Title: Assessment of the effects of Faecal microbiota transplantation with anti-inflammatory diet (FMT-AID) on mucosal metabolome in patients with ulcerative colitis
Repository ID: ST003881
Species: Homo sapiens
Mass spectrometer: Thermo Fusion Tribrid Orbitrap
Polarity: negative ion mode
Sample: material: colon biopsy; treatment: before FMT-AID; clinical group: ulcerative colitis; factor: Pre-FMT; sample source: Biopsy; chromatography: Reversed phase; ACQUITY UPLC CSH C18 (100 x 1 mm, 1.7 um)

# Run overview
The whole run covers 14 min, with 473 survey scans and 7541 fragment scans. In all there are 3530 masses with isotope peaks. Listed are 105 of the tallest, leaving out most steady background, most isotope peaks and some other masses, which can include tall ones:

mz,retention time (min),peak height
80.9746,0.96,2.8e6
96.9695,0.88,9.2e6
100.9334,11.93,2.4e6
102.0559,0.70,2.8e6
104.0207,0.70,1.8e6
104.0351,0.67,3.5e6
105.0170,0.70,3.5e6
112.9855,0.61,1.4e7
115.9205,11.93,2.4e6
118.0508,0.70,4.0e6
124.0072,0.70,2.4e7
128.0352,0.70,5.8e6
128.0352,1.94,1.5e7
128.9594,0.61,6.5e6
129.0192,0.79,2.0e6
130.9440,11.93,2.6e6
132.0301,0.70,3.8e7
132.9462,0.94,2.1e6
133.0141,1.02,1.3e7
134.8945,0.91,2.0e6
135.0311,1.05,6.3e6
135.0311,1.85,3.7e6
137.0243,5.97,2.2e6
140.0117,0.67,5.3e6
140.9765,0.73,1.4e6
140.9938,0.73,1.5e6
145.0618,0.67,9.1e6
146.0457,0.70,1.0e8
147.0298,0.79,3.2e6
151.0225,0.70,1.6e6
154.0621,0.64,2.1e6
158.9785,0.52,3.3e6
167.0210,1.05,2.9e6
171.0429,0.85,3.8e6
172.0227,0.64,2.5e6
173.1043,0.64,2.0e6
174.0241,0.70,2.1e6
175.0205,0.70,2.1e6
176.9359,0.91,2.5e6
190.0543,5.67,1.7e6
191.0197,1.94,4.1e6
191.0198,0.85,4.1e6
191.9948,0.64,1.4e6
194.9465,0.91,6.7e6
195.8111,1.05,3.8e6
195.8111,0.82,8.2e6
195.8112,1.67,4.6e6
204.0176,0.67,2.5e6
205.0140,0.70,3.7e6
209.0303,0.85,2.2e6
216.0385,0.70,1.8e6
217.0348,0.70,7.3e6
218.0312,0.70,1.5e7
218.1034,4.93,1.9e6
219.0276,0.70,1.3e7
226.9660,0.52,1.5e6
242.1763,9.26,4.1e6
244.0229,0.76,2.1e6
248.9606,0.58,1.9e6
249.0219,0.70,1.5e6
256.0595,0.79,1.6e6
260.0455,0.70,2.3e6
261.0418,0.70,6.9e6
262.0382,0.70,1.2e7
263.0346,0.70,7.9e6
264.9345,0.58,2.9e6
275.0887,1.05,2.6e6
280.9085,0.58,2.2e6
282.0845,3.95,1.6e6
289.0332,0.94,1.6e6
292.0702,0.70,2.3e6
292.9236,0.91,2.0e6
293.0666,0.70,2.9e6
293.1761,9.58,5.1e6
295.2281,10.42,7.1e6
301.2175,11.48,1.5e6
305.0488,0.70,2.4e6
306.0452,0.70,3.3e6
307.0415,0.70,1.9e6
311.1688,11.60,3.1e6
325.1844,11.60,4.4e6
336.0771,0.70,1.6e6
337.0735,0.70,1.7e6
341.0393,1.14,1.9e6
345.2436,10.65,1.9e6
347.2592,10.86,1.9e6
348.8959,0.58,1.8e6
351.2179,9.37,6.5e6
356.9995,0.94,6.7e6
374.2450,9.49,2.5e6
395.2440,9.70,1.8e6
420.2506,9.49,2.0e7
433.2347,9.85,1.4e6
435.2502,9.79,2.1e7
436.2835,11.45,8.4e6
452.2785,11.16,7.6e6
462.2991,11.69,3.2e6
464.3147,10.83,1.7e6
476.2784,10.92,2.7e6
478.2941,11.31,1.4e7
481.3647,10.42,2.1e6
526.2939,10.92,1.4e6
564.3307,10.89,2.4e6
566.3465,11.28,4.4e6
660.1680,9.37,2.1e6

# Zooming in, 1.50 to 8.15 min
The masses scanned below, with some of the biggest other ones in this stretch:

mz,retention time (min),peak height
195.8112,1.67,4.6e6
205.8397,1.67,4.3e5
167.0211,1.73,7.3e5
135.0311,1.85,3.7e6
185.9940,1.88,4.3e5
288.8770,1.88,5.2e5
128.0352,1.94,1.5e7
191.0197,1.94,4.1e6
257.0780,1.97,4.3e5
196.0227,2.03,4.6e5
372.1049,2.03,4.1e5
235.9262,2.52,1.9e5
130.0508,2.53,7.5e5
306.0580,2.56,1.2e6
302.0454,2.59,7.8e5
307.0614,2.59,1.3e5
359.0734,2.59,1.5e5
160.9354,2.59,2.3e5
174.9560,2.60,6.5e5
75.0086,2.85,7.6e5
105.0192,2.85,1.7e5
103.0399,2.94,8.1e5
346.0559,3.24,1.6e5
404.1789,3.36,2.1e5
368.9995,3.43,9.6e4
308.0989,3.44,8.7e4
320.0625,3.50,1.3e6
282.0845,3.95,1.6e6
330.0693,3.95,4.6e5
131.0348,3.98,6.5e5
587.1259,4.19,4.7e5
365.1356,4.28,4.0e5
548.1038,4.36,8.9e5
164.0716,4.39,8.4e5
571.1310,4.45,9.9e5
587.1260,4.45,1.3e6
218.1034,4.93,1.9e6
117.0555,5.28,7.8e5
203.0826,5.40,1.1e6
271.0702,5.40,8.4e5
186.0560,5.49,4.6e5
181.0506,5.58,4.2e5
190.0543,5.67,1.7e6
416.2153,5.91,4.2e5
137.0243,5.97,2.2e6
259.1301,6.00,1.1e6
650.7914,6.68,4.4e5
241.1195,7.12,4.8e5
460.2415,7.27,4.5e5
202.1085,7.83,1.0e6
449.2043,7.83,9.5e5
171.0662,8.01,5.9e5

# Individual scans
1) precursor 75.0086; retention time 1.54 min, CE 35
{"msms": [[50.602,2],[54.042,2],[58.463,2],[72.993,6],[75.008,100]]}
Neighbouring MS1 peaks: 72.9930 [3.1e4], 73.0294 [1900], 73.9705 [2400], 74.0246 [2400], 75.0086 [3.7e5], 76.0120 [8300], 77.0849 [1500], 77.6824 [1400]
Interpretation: Ion formula C2H3O3-; adduct and structure open. A better scan would help confirm this.

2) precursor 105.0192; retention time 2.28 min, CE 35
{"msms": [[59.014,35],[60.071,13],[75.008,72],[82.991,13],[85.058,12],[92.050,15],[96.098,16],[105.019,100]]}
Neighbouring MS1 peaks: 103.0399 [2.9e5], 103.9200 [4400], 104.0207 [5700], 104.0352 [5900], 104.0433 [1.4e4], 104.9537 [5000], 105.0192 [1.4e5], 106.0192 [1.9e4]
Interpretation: Best ion formula, uncertain: C3H5O4-.
Peak formulas, by exact mass: 105.019 precursor | 75.008 C2H3O3- | 59.014 C2H3O2-

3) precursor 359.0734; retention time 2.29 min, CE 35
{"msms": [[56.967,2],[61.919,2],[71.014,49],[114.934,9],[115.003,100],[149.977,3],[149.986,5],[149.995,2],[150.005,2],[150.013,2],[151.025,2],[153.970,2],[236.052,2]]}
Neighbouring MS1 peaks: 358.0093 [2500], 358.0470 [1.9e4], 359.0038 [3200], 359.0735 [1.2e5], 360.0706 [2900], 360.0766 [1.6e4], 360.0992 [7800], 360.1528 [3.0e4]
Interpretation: Best ion formula, uncertain: C13H15N2O10-.
Peak formulas, by exact mass: 115.003 C4H3O4- | 71.014 C3H3O2-

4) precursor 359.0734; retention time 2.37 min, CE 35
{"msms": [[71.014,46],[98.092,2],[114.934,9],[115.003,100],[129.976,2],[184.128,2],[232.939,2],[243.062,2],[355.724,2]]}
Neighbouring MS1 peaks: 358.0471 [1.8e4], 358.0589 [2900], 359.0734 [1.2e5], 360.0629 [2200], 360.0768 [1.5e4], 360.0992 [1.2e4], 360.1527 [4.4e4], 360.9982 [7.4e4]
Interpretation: Best ion formula, uncertain: C13H15N2O10-.
Peak formulas, by exact mass: 115.003 C4H3O4- | 71.014 C3H3O2-

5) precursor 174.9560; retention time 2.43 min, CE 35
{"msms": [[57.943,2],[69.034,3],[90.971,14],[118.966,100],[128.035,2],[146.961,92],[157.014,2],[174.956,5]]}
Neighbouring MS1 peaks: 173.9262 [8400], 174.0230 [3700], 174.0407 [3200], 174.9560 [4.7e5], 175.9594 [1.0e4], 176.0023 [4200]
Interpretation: Probably not a sample metabolite as such: calcium adduct ion, CaC3H3O6-.

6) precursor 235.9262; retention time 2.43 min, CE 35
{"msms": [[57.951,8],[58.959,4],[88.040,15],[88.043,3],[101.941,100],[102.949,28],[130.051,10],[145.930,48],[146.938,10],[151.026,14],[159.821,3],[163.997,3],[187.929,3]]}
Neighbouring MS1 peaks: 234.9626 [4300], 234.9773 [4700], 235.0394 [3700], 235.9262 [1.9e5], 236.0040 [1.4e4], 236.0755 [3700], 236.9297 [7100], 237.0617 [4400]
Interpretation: Likely inorganic or metal-containing ion.

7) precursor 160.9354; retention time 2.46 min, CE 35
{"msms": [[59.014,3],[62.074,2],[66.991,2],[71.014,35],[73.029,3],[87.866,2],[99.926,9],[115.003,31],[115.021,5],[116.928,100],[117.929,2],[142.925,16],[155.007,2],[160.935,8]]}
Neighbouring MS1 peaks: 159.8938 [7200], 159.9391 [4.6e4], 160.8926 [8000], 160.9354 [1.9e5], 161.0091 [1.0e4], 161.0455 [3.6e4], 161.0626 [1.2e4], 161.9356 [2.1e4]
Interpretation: Probably not a sample metabolite as such: iron adduct ion, FeCH3N3OS-.

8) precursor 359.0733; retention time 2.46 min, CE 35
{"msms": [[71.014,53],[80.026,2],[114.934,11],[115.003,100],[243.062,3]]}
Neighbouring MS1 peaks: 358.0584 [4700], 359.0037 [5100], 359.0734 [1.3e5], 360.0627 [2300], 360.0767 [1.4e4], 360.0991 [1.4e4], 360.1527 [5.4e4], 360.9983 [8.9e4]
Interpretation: Best ion formula, uncertain: C13H15N2O10-.
Peak formulas, by exact mass: 115.003 C4H3O4- | 71.014 C3H3O2-

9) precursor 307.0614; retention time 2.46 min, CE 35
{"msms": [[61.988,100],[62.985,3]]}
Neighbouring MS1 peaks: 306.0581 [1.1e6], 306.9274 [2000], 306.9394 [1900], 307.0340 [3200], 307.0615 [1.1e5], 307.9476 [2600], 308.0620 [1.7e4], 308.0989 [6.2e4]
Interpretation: Likely inorganic or metal-containing ion. A better scan would help confirm this.

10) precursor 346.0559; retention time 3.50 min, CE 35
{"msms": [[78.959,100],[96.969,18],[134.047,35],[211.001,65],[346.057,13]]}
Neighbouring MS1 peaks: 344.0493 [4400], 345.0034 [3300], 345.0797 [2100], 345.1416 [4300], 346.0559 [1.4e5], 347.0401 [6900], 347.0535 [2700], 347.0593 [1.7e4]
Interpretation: Ion formula C10H13N5O7P-; adduct and structure open. Class: Purine nucleotides.
Peak formulas, by exact mass: 346.057 precursor | 211.001 C5H8O7P- | 134.047 C5H4N5- | 96.969 H2O4P- | 78.959 O3P-

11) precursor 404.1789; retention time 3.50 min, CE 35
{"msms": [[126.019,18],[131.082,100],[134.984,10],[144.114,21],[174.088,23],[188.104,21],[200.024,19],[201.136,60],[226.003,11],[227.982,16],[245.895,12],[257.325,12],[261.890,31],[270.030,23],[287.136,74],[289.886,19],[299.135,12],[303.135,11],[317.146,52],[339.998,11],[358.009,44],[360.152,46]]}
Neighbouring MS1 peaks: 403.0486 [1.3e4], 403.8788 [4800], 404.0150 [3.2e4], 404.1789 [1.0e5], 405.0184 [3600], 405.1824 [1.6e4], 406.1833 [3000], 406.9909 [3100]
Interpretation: C15H26N5O8-; most likely C15H27N5O8 as [M-H]-. No structure assigned. Class: Polypeptides.
Peak formulas, by exact mass: 360.152 C13H22N5O7- | 317.146 C12H21N4O6- | 299.135 C12H19N4O5- | 287.136 C11H19N4O5- | 201.136 C8H17N4O2- | 188.104 C7H14N3O3- | 174.088 C6H12N3O3- | 144.114 C6H14N3O- | 131.082 C5H11N2O2- | 126.019 C5H4NO3-
Ranked candidates for C15H27N5O8 [M-H]-: CC(=O)NC(CO)C(=O)NC(C(=O)NC(CCCNC(N)=O)C(=O)O)C(C)O (in silico) 16% | CC(O)C(NC=O)C(=O)NC(C(=O)NC(CCCNC(N)=O)C(=O)O)C(C)O (in silico) 3% | CC(=O)NC(C(=O)NC(CO)C(=O)NC(CCCNC(N)=O)C(=O)O)C(C)O (in silico) 3% | none of these 78%

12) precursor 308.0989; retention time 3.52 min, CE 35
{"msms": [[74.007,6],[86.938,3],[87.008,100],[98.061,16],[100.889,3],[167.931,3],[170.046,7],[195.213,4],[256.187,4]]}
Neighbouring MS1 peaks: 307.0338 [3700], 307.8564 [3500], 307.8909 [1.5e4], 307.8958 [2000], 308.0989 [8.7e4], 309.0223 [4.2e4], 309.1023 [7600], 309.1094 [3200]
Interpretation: Ion formula C11H18NO9-; adduct and structure open.
Peak formulas, by exact mass: 170.046 C7H8NO4- | 98.061 C5H8NO- | 87.008 C3H3O3-

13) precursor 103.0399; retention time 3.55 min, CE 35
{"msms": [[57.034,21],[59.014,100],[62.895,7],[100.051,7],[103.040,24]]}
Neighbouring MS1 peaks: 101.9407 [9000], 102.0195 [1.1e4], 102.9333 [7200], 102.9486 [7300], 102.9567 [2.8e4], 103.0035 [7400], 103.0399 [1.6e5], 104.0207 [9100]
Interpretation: Ion formula C4H7O3-; adduct and structure open.
Peak formulas, by exact mass: 103.040 precursor | 59.014 C2H3O2- | 57.034 C3H5O-

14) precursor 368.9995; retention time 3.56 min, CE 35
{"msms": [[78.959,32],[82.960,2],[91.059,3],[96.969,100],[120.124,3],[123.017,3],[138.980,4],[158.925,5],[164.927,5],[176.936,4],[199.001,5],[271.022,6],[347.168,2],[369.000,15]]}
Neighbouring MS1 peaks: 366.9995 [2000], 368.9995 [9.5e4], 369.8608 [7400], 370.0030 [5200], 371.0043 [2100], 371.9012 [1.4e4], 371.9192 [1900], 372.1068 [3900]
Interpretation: Level 3: related to the [M-H]- ion of Fructose 1,6-biphosphate, O=C(C(O)COP(=O)(O)O)C(O)C(O)COP(=O)(O)O, with +CH2O (+30.0106 Da). That gives C7H16O13P2 ([M-H]-).
Peak formulas, by exact mass: 369.000 precursor | 271.022 C7H12O9P- | 199.001 C4H8O7P- | 138.980 C2H4O5P- | 96.969 H2O4P- | 78.959 O3P-

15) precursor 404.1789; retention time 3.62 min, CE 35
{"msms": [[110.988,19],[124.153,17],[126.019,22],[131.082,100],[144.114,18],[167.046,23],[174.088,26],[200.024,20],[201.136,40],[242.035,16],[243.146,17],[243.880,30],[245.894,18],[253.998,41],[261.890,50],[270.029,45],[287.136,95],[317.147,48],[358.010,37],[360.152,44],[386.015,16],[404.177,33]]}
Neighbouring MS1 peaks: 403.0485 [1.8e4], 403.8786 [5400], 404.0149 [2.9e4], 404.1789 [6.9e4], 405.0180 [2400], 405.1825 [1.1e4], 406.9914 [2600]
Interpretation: C15H26N5O8-; most likely C15H27N5O8 as [M-H]-. No structure assigned.
Peak formulas, by exact mass: 404.177 precursor | 360.152 C13H22N5O7- | 317.147 C12H21N4O6- | 287.136 C11H19N4O5- | 243.146 C10H19N4O3- | 201.136 C8H17N4O2- | 174.088 C6H12N3O3- | 167.046 C7H7N2O3- | 144.114 C6H14N3O- | 131.082 C5H11N2O2- | 126.019 C5H4NO3-
Ranked candidates for C15H27N5O8 [M-H]-: CC(=O)NC(CO)C(=O)NC(C(=O)NC(CCCNC(N)=O)C(=O)O)C(C)O (in silico) 16% | CC(O)C(NC=O)C(=O)NC(C(=O)NC(CCCNC(N)=O)C(=O)O)C(C)O (in silico) 3% | CC(=O)NC(C(=O)NC(CO)C(=O)NC(CCCNC(N)=O)C(=O)O)C(C)O (in silico) 3% | none of these 78%

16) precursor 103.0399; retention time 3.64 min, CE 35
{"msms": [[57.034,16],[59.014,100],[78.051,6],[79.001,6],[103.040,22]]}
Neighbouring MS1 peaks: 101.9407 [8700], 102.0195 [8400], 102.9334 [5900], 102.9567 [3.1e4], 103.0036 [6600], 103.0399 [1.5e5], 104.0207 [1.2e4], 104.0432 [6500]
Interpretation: Ion formula C4H7O3-; adduct and structure open.
Peak formulas, by exact mass: 103.040 precursor | 59.014 C2H3O2- | 57.034 C3H5O-

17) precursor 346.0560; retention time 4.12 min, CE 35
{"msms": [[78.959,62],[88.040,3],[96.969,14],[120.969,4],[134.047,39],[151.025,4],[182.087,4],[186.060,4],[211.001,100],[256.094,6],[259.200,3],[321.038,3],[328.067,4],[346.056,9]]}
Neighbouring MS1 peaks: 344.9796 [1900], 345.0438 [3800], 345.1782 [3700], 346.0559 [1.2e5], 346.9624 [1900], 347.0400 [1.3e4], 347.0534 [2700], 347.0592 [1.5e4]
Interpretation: C10H14N5O7P, seen as [M-H]-. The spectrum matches 3'-AMP, C1(n2cnc3c(N)ncnc32)OC(CO)C(OP(=O)(O)O)C1O (MSI level 2).
Peak formulas, by exact mass: 346.056 precursor | 211.001 C5H8O7P- | 134.047 C5H4N5- deprotonated adenine | 120.969 C2H2O4P- | 96.969 H2O4P- dihydrogen phosphate | 78.959 O3P- metaphosphate

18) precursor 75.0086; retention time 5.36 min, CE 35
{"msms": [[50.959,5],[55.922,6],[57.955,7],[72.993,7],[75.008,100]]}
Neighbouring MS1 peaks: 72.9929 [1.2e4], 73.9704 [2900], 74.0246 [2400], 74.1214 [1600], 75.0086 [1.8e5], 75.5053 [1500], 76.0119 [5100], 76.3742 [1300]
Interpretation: Likely inorganic or metal-containing ion.

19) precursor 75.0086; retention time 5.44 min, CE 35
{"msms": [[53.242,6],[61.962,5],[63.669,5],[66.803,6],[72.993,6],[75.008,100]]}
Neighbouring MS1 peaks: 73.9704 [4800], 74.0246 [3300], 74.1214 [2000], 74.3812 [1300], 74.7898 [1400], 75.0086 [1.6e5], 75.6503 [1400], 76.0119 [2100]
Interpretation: Ion formula C2H3O3-; adduct and structure open. A better scan would help confirm this.

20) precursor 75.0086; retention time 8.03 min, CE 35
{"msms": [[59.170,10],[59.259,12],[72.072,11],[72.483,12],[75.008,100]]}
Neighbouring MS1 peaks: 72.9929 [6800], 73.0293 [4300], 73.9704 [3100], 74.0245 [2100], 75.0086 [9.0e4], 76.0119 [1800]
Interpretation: Ion formula C2H3O3-; adduct and structure open. Possibly formed in the source.

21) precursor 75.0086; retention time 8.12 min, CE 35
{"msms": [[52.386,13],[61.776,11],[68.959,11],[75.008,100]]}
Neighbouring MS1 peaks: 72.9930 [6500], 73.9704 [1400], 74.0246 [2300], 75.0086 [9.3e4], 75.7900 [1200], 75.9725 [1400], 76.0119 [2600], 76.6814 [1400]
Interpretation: Ion formula C2H3O3-; adduct and structure open. Possibly formed in the source.

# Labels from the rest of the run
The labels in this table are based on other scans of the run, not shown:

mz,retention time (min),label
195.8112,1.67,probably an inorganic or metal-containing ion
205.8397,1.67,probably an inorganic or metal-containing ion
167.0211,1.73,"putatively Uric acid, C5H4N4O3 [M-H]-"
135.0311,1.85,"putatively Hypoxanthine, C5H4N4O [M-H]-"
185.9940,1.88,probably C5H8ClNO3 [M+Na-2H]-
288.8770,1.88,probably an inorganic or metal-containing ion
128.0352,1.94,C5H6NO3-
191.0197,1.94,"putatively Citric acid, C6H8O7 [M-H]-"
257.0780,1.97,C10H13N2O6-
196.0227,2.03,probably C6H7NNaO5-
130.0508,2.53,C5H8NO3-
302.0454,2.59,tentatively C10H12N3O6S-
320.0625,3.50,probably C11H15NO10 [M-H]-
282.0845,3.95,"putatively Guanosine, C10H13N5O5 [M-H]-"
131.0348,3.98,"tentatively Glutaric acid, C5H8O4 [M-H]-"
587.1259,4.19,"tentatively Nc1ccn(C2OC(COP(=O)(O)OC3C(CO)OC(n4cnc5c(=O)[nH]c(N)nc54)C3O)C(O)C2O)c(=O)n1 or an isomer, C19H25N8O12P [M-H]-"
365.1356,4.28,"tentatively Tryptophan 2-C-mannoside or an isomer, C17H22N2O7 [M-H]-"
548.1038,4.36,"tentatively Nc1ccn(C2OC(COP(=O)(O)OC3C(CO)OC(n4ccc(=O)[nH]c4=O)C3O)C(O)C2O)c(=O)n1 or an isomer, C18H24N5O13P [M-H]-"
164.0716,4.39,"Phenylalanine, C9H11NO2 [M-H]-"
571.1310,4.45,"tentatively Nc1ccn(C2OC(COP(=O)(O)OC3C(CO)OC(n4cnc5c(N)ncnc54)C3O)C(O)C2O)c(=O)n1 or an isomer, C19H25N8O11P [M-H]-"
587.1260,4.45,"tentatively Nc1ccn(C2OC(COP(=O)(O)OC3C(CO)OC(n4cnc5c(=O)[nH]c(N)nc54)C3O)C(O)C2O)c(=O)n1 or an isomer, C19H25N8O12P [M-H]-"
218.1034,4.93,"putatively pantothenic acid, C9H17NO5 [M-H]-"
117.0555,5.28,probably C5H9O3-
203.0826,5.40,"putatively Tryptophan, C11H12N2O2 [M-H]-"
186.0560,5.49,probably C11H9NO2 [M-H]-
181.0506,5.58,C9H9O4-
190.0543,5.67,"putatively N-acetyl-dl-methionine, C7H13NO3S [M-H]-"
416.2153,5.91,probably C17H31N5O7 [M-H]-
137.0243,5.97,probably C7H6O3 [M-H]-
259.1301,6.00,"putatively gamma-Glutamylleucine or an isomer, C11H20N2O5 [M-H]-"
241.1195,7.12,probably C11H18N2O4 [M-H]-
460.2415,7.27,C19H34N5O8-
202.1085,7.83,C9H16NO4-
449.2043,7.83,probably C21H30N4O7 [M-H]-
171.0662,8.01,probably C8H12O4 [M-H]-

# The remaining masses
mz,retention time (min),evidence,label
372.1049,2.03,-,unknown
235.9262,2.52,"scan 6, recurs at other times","probably an inorganic or metal-containing ion (perhaps background, or a peak's tail)"
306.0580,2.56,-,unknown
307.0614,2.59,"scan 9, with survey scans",probably an isotope peak of 306.0580
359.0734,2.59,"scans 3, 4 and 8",tentatively C13H15N2O10-
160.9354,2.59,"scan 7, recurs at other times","probably an iron adduct ion (perhaps background, or a peak's tail)"
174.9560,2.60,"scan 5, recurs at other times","probably a calcium adduct ion (perhaps background, or a peak's tail)"
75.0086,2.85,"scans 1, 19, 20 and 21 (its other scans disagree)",probably C2H3O3-
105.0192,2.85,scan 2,tentatively C3H5O4-
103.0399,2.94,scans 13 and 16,C4H7O3-
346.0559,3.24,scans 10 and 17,"putatively 3'-AMP, C10H14N5O7P [M-H]-"
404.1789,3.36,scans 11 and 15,probably C15H27N5O8 [M-H]-
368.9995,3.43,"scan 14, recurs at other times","probably C7H16O13P2 [M-H]- (perhaps background, or a peak's tail)"
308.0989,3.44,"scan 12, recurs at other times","C11H18NO9- (perhaps background, or a peak's tail)"
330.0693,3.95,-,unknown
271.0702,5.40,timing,probably [M-H+HCOONa]- of the molecule that gives 203.0826 (putatively Tryptophan)
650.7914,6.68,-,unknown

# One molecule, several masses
- At 5.40 min, 2 masses probably come from one molecule, putatively Tryptophan (C11H12N2O2): 203.0826 [M-H]- and 271.0702 [M-H+HCOONa]-.